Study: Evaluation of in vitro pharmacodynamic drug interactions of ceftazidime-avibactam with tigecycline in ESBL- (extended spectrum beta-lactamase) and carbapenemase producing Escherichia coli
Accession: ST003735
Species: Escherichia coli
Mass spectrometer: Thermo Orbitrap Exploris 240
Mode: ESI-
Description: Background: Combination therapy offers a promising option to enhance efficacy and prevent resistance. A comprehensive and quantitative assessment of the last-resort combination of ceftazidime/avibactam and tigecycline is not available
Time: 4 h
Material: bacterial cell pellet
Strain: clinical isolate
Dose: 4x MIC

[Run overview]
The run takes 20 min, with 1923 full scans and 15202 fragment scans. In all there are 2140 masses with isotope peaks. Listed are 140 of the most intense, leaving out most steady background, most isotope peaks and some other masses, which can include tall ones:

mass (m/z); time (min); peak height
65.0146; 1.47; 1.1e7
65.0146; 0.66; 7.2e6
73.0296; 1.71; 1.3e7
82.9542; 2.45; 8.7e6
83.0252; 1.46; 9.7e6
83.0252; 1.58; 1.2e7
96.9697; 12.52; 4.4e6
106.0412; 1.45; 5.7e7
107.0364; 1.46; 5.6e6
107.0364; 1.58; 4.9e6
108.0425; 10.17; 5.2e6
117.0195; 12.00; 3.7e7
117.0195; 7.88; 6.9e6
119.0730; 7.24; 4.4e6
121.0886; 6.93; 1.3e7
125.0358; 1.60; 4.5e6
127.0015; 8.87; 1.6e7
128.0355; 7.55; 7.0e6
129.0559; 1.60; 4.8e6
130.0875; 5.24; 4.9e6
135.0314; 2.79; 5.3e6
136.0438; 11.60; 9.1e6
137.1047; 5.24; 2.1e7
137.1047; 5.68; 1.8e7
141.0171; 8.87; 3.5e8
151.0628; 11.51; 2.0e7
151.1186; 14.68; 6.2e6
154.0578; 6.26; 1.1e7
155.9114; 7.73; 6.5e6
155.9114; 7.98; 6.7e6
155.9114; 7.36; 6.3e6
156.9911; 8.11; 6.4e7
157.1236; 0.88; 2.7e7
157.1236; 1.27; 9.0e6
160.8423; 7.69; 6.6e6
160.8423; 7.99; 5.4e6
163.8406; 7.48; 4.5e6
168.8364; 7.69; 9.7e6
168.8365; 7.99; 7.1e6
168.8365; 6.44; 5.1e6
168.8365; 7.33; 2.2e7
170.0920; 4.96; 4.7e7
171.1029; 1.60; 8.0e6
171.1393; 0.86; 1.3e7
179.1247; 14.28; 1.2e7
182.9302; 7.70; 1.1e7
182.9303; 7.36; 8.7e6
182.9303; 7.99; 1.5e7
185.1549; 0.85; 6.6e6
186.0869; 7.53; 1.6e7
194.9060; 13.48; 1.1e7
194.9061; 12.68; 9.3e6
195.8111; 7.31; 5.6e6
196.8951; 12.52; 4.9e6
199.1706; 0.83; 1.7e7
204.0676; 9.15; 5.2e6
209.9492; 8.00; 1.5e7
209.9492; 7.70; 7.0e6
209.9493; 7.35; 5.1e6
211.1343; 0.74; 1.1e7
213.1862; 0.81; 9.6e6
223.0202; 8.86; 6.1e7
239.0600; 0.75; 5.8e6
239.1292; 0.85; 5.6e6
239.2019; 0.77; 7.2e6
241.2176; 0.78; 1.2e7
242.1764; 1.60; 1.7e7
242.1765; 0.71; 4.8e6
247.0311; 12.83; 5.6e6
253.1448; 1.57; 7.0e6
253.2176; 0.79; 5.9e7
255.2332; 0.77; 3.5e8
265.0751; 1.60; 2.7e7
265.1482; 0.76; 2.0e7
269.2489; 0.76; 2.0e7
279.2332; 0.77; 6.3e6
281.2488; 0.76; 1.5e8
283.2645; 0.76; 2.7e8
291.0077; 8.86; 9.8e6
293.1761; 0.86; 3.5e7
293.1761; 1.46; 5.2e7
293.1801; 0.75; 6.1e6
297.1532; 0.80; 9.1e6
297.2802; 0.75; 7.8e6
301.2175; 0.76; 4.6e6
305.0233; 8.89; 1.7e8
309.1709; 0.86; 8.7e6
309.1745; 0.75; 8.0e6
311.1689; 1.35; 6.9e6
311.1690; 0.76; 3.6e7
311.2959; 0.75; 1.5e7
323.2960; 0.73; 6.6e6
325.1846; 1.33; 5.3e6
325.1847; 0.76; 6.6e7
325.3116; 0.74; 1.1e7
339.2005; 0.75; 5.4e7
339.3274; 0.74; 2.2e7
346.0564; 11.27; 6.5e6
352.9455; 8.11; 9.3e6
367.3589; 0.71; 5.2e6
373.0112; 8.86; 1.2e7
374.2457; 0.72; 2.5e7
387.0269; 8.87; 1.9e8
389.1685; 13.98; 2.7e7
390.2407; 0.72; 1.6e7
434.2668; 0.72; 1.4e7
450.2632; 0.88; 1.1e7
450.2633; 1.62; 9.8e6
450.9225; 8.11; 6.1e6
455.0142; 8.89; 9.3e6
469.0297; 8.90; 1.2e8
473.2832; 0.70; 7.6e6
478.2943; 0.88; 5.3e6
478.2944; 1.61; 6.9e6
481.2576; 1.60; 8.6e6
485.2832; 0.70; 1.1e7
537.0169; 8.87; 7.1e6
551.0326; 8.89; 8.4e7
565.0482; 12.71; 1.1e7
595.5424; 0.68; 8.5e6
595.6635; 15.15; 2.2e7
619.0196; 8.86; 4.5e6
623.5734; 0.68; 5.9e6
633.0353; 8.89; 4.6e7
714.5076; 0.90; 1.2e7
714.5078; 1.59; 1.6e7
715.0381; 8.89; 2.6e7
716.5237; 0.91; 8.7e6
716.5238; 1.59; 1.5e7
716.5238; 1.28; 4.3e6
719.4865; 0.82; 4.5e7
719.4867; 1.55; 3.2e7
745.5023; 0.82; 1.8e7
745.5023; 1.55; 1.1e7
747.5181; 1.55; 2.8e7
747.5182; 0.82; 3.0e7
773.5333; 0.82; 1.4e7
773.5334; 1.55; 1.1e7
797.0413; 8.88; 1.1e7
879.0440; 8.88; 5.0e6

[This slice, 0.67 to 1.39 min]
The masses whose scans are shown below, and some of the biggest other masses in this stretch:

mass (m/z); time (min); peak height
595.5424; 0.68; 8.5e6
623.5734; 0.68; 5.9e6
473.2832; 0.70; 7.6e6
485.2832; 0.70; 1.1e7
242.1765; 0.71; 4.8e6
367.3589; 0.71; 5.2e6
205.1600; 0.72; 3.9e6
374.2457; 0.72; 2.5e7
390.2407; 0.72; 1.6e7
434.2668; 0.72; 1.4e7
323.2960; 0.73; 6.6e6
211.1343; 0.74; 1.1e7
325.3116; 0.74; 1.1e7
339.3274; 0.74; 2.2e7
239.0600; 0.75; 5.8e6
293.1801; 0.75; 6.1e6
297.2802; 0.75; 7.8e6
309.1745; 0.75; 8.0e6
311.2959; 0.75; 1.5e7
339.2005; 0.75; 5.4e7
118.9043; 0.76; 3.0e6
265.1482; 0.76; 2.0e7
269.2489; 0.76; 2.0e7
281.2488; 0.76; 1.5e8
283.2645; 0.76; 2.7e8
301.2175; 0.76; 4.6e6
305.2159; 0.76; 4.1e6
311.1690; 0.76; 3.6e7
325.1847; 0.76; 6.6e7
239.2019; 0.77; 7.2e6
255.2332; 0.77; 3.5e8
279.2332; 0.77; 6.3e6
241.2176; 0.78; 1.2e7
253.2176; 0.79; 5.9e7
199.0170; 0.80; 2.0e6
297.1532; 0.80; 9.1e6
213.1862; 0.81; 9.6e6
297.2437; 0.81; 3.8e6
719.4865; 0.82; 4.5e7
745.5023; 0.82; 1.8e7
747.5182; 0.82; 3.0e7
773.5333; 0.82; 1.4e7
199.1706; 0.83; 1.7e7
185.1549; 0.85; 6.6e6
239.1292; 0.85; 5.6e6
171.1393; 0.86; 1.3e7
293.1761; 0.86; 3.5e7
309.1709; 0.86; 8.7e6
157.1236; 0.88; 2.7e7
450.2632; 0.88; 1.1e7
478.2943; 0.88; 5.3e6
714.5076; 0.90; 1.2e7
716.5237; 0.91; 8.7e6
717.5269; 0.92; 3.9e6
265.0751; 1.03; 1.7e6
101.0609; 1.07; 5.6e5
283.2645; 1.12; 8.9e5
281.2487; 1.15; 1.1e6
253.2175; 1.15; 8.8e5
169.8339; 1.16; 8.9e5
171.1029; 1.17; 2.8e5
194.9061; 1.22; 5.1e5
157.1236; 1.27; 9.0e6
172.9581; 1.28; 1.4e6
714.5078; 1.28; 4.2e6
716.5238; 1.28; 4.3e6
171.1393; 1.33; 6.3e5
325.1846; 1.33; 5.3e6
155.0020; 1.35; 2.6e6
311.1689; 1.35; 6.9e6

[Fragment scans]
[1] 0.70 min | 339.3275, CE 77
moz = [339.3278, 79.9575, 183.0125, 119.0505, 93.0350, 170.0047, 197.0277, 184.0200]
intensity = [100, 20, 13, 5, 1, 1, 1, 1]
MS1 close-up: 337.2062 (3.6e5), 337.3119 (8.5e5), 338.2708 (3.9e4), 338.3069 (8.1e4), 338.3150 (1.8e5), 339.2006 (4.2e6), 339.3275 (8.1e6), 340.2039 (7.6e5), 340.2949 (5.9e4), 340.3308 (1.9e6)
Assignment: Tentative composition C22H43O2-. May be an in-source fragment.

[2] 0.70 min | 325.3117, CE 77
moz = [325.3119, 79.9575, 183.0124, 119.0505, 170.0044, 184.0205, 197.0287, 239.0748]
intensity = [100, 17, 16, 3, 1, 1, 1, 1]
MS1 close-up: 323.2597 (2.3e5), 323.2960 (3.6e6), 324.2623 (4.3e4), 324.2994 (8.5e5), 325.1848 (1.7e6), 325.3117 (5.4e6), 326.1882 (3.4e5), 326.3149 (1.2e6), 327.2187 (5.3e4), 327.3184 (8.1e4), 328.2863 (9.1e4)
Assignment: Tentative composition C21H41O2-.

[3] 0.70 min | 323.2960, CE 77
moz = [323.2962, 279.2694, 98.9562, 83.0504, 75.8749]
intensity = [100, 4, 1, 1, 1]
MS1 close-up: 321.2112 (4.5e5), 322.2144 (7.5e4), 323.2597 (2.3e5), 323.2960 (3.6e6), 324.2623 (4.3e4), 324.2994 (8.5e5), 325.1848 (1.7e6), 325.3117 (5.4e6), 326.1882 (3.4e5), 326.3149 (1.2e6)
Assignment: C21H39O2-; most likely C21H40O2 as [M-H]-. No structure assigned. Estimated probability 0.99.
Fragment ions:
- 83.0504 C5H7O-
- 279.2694 C19H35O- (C2H4O lost)
- 323.2962 precursor

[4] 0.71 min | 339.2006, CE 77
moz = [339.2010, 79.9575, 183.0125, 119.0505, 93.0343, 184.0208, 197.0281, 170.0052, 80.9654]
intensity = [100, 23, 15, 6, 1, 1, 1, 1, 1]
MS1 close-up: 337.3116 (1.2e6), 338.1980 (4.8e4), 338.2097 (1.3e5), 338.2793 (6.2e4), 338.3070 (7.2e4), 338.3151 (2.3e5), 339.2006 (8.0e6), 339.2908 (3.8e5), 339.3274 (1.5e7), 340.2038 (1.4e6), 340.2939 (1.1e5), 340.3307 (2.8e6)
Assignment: Likely calcium adduct ion: CaC13H35N2O3S-. Estimated probability 0.50. The spectrum may be mixed.

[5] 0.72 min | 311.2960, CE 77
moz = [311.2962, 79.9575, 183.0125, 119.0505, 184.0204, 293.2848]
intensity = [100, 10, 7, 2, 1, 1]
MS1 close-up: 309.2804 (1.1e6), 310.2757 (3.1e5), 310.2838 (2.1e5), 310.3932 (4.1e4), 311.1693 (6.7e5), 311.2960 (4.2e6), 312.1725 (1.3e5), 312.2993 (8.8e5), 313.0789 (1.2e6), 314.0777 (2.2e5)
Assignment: C20H39O2-; most likely C20H40O2 as [M-H]-. No structure assigned.

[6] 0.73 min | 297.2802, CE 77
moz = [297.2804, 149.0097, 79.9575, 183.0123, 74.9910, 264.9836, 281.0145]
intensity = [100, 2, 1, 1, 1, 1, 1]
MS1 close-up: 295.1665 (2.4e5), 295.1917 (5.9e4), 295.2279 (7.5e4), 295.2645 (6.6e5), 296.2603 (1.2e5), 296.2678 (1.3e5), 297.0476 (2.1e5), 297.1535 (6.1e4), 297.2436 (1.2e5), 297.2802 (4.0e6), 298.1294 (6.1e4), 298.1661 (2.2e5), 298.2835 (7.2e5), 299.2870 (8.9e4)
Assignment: The ion is C19H37O2-.

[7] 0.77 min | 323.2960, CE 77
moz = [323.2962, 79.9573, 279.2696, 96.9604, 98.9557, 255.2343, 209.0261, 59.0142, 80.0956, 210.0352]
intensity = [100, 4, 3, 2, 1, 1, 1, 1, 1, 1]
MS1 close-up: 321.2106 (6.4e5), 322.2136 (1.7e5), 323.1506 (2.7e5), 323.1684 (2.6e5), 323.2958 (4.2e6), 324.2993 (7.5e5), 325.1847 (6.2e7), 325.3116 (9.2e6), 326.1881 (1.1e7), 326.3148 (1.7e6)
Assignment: C21H39O2-; most likely C21H40O2 as [M-H]-. No structure assigned.

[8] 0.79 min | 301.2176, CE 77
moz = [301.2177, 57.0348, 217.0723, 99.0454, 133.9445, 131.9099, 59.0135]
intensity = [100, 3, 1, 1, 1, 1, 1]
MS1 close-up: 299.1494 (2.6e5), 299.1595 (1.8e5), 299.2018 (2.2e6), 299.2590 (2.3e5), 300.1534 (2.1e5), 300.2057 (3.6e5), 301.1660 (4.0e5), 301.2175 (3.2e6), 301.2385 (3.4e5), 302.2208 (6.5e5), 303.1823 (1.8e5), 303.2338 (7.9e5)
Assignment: The ion is C20H29O2-. Estimated probability 0.97.
Fragment ions:
- 57.0348 C3H5O-
- 59.0135 C2H3O2-
- 99.0454 C5H7O2-
- 301.2177 precursor

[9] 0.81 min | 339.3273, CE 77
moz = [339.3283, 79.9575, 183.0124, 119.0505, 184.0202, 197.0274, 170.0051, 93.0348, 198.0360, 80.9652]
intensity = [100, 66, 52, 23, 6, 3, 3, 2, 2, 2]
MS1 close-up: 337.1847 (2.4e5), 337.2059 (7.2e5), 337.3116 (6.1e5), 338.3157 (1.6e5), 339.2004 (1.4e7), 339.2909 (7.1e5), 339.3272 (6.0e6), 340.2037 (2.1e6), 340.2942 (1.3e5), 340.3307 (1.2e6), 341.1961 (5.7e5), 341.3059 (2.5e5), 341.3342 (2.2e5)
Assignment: Tentative composition C22H43O2-. The spectrum may be mixed.

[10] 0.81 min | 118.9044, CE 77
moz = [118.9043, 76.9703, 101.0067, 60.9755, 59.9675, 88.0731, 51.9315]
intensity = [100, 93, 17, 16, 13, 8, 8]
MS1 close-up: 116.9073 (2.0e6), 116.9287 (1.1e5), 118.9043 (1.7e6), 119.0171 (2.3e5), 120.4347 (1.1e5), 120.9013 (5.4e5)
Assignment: Likely inorganic or metal-containing ion. Estimated probability 0.80.

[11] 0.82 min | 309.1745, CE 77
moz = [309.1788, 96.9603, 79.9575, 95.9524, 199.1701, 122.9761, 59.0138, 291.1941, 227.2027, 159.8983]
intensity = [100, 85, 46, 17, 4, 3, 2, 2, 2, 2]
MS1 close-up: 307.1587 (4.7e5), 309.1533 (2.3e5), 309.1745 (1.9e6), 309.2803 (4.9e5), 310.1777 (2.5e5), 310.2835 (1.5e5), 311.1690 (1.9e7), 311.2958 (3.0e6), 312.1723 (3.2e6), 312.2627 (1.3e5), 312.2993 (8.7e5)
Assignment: Tentative formulas, best first: C14H29O5S- 0.88. The first would be C14H30O5S as [M-H]-. If C14H29O5S-: fragments: 199.1701 C12H23O2-, 96.9603 HO4S-. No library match.

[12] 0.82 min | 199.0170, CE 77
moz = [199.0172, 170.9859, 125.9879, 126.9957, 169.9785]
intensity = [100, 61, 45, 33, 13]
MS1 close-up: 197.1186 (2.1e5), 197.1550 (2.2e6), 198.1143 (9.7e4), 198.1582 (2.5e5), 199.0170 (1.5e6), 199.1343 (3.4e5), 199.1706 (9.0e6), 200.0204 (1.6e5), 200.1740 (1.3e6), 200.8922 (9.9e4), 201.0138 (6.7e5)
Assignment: C9H8ClO3-; most likely C9H9ClO3 as [M-H]-. No structure assigned. Estimated probability 0.98. Likely class: Benzene and substituted derivatives.
Fragment ions:
- 125.9879 C6H3ClO-•
- 126.9957 C6H4ClO- (C3H4O2 lost)
- 169.9785 C7H3ClO3-•
- 170.9859 C7H4ClO3- (C2H4 lost)
- 199.0172 precursor

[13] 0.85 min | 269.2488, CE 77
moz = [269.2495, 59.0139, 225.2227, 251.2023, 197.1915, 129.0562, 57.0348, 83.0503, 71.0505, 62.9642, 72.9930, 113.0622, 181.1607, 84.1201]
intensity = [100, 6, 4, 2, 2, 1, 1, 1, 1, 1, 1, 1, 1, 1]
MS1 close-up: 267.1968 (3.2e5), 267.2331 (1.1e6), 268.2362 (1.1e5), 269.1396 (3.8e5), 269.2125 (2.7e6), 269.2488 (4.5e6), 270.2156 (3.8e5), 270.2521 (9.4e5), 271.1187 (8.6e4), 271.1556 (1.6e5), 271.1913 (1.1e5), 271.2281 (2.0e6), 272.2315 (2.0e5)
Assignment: The ion is C17H33O2-. Estimated probability 1.00. Likely class: Fatty Acyls. May be an in-source fragment.
Fragment ions:
- 57.0348 C3H5O-
- 59.0139 C2H3O2-
- 71.0505 C4H7O-
- 83.0503 C5H7O-
- 181.1607 C12H21O- (C5H12O lost)
- 197.1915 C13H25O- (C4H8O lost)
- 225.2227 C15H29O- (C2H4O lost)
- 269.2495 precursor

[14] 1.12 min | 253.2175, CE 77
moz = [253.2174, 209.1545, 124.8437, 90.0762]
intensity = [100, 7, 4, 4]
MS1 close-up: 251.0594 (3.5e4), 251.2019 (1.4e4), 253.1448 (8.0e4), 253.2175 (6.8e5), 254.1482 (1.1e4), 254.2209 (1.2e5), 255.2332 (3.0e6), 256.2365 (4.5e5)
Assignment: The ion is C16H29O2-. May be an in-source fragment.

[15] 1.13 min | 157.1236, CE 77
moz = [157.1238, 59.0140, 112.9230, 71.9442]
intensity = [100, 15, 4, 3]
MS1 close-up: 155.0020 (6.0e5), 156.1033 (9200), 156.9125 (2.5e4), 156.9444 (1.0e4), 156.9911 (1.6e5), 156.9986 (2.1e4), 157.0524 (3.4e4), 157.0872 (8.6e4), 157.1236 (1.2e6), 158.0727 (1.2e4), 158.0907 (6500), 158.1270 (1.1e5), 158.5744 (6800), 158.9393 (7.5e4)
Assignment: C9H17O2-; most likely C9H18O2 as [M-H]-. No structure assigned. Estimated probability 0.77.
Fragment ions:
- 59.0140 C2H3O2- (C7H14 lost)
- 157.1238 precursor

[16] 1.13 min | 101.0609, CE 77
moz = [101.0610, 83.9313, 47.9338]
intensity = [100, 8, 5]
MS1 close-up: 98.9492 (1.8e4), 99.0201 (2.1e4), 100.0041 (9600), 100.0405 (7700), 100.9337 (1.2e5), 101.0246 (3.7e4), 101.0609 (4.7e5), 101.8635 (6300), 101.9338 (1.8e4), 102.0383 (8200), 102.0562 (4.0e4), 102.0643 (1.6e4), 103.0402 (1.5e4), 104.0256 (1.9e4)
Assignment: The ion is C5H9O2-. This scan alone may not settle the call.

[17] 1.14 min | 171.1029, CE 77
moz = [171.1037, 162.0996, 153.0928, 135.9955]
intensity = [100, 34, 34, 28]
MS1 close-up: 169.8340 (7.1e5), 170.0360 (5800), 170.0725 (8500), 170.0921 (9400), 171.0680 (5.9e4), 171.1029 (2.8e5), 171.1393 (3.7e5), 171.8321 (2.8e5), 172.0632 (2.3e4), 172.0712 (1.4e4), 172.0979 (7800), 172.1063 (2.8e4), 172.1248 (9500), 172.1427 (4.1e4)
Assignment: The ion is C9H15O3-. The spectrum may be mixed.

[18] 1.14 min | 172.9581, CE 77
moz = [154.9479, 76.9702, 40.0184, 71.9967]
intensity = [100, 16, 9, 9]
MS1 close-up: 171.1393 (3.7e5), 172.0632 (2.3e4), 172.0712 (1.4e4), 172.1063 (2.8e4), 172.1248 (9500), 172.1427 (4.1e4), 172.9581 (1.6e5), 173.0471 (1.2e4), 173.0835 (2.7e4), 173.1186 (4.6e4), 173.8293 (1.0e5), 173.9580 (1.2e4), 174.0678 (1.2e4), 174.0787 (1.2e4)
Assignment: Likely inorganic or metal-containing ion. Estimated probability 0.65.

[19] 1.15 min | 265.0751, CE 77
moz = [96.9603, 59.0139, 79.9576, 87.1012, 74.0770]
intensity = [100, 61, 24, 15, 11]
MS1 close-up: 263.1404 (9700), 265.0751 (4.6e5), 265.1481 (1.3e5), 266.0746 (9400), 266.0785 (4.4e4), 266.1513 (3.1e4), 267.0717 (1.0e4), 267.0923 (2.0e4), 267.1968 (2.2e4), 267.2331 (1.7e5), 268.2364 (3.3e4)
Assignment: Tentative composition C10H17O6S-. Estimated probability 0.72.
Fragment ions:
- 59.0139 C2H3O2-
- 96.9603 HO4S-

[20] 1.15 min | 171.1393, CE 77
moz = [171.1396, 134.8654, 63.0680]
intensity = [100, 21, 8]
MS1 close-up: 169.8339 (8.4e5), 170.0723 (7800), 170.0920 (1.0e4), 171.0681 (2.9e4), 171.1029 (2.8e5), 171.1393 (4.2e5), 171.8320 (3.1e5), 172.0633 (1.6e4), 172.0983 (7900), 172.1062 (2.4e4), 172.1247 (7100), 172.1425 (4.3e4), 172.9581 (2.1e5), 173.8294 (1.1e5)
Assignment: The ion is C10H19O2-. This scan alone may not settle the call.

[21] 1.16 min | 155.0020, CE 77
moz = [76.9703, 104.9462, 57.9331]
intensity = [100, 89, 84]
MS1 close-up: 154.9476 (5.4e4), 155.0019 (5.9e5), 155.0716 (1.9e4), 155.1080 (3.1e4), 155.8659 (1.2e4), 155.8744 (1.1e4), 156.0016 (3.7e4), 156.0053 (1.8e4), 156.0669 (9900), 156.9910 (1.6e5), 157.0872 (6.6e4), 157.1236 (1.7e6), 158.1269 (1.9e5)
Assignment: Tentative composition C3H7O5S-.

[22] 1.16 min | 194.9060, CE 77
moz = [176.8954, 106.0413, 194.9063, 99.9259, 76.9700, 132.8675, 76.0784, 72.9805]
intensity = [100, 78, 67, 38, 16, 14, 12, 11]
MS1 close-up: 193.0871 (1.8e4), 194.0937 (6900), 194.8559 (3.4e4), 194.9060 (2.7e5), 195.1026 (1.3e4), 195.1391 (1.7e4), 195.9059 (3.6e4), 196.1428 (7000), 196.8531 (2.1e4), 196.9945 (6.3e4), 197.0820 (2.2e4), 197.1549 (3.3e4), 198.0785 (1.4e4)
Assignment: Likely inorganic or metal-containing ion. Estimated probability 0.80.

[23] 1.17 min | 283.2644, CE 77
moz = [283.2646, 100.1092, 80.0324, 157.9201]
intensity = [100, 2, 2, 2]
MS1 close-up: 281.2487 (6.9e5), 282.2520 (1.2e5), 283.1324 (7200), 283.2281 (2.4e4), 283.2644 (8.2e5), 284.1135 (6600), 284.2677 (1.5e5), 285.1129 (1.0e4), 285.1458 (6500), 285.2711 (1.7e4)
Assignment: The ion is C18H35O2-.

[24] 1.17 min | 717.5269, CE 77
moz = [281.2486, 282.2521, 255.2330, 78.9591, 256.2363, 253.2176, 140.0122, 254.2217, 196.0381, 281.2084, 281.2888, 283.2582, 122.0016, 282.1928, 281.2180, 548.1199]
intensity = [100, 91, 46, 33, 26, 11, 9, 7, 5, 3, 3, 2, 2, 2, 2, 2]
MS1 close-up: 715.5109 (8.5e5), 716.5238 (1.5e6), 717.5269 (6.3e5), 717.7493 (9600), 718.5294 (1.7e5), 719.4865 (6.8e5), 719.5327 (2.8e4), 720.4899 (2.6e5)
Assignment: Probably PE 34:1, C39H76NO8P, as [M-H]-. The selected precursor is its M+1 isotope peak. Estimated probability 0.79.

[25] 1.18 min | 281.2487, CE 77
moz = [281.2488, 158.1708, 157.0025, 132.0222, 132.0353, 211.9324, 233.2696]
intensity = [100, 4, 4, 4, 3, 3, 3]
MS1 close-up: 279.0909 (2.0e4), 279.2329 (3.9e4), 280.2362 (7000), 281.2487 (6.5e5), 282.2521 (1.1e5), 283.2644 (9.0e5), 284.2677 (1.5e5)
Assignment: Tentative composition C18H33O2-. May be an in-source fragment.

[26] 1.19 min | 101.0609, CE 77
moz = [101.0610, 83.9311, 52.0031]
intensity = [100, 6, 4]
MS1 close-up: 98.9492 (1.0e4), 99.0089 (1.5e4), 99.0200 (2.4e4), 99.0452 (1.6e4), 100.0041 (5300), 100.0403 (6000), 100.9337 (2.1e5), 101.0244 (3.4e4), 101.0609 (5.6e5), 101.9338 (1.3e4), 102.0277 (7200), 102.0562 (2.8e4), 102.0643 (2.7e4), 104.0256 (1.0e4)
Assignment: The ion is C5H9O2-. This scan alone may not settle the call.

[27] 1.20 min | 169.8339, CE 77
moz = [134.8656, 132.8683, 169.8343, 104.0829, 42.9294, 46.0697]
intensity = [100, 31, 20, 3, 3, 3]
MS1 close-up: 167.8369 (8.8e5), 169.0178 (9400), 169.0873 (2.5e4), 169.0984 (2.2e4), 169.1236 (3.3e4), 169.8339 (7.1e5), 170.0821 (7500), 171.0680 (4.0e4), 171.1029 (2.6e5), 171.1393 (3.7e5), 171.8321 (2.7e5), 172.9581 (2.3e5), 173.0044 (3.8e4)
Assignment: Likely inorganic or metal-containing ion. Estimated probability 0.65.

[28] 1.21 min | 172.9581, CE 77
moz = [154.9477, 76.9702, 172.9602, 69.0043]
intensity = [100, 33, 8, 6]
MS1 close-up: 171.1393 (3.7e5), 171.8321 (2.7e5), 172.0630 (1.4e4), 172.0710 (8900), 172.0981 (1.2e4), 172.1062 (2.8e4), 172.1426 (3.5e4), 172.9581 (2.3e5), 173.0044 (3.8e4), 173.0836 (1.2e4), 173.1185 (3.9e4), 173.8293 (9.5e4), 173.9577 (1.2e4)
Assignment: Tentative composition C2H5O5S2-. This scan alone may not settle the call. Estimated probability 0.75.
Fragment ions:
- 76.9702 CHO2S- (CH4O3S lost)
- 154.9477 C2H3O4S2- (H2O lost)
- 172.9602 precursor

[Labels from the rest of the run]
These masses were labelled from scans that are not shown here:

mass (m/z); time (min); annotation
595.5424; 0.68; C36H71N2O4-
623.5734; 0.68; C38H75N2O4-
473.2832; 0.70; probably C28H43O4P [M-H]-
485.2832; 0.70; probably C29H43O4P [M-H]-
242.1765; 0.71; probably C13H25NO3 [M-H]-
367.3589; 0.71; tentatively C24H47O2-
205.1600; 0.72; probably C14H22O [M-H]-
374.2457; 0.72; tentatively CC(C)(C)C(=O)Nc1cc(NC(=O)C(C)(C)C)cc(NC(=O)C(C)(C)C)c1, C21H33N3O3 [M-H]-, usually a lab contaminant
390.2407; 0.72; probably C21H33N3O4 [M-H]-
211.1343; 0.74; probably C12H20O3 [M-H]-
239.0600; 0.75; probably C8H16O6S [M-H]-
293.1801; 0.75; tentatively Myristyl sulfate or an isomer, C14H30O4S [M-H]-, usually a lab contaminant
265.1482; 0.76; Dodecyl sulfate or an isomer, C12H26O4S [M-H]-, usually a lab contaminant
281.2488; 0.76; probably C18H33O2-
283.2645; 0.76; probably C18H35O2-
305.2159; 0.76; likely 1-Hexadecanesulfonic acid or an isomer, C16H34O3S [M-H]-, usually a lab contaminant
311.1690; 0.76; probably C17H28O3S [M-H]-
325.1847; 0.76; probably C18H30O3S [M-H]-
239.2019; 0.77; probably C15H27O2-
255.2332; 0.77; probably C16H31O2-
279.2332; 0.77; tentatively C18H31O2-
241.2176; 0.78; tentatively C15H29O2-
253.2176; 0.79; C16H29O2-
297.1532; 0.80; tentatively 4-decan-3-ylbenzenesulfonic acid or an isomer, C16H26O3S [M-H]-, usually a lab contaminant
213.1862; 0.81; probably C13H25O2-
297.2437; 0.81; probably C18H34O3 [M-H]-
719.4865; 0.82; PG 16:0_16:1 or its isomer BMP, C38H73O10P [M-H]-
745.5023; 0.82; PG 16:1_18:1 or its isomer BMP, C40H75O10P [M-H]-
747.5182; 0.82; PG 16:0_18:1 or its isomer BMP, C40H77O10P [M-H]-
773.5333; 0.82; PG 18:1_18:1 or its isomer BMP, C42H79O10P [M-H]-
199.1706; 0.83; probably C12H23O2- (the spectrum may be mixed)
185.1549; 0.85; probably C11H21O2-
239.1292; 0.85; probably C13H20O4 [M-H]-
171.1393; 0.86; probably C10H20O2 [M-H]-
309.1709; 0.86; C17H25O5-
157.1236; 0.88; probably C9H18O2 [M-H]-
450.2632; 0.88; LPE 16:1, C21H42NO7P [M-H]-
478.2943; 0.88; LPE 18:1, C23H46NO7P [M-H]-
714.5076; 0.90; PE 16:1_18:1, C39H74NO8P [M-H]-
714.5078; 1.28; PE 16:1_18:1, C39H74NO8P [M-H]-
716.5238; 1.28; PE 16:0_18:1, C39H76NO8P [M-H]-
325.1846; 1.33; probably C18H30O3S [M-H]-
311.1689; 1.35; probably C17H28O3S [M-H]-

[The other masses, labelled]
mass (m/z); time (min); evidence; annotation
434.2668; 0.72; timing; probably [M+CH3COO]- of the molecule that gives 374.2457 (C21H33N3O3), usually a lab contaminant
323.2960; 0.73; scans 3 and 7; probably C21H40O2 [M-H]-
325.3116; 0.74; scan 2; tentatively C21H41O2-
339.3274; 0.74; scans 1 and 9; tentatively C22H43O2-
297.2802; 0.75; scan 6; probably C19H37O2-
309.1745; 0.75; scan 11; unknown
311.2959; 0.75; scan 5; probably C20H40O2 [M-H]-
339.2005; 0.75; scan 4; probably a calcium adduct ion
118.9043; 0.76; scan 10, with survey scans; probably an isotope peak of 116.9073
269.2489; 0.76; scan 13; C17H33O2-
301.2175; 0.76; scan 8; C20H29O2-
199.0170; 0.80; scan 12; probably C9H9ClO3 [M-H]-
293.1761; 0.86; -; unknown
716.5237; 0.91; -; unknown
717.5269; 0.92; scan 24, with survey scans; probably an isotope peak of 716.5237
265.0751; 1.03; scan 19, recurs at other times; tentatively C10H17O6S- (perhaps background, or a peak's tail)
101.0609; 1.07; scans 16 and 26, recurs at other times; probably C5H9O2- (perhaps background, or a peak's tail)
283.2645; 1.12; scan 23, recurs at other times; probably C18H35O2- (perhaps background, or a peak's tail)
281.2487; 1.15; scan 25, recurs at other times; tentatively C18H33O2- (perhaps background, or a peak's tail)
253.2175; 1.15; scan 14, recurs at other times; probably C16H29O2- (perhaps background, or a peak's tail)
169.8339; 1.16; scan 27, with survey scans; probably an isotope peak of 167.8369
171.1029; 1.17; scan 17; probably C9H15O3- (the spectrum may be mixed)
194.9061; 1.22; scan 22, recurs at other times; probably an inorganic or metal-containing ion (perhaps background, or a peak's tail)
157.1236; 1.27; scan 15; probably C9H18O2 [M-H]-
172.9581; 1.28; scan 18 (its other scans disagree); probably an inorganic or metal-containing ion
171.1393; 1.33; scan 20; probably C10H19O2-
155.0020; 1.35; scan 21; tentatively C3H7O5S-

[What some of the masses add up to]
- At 0.72 min, 2 masses probably come from one molecule, tentatively CC(C)(C)C(=O)Nc1cc(NC(=O)C(C)(C)C)cc(NC(=O)C(C)(C)C)c1 (C21H33N3O3), usually a lab contaminant: 374.2457 [M-H]- and 434.2668 [M+CH3COO]-.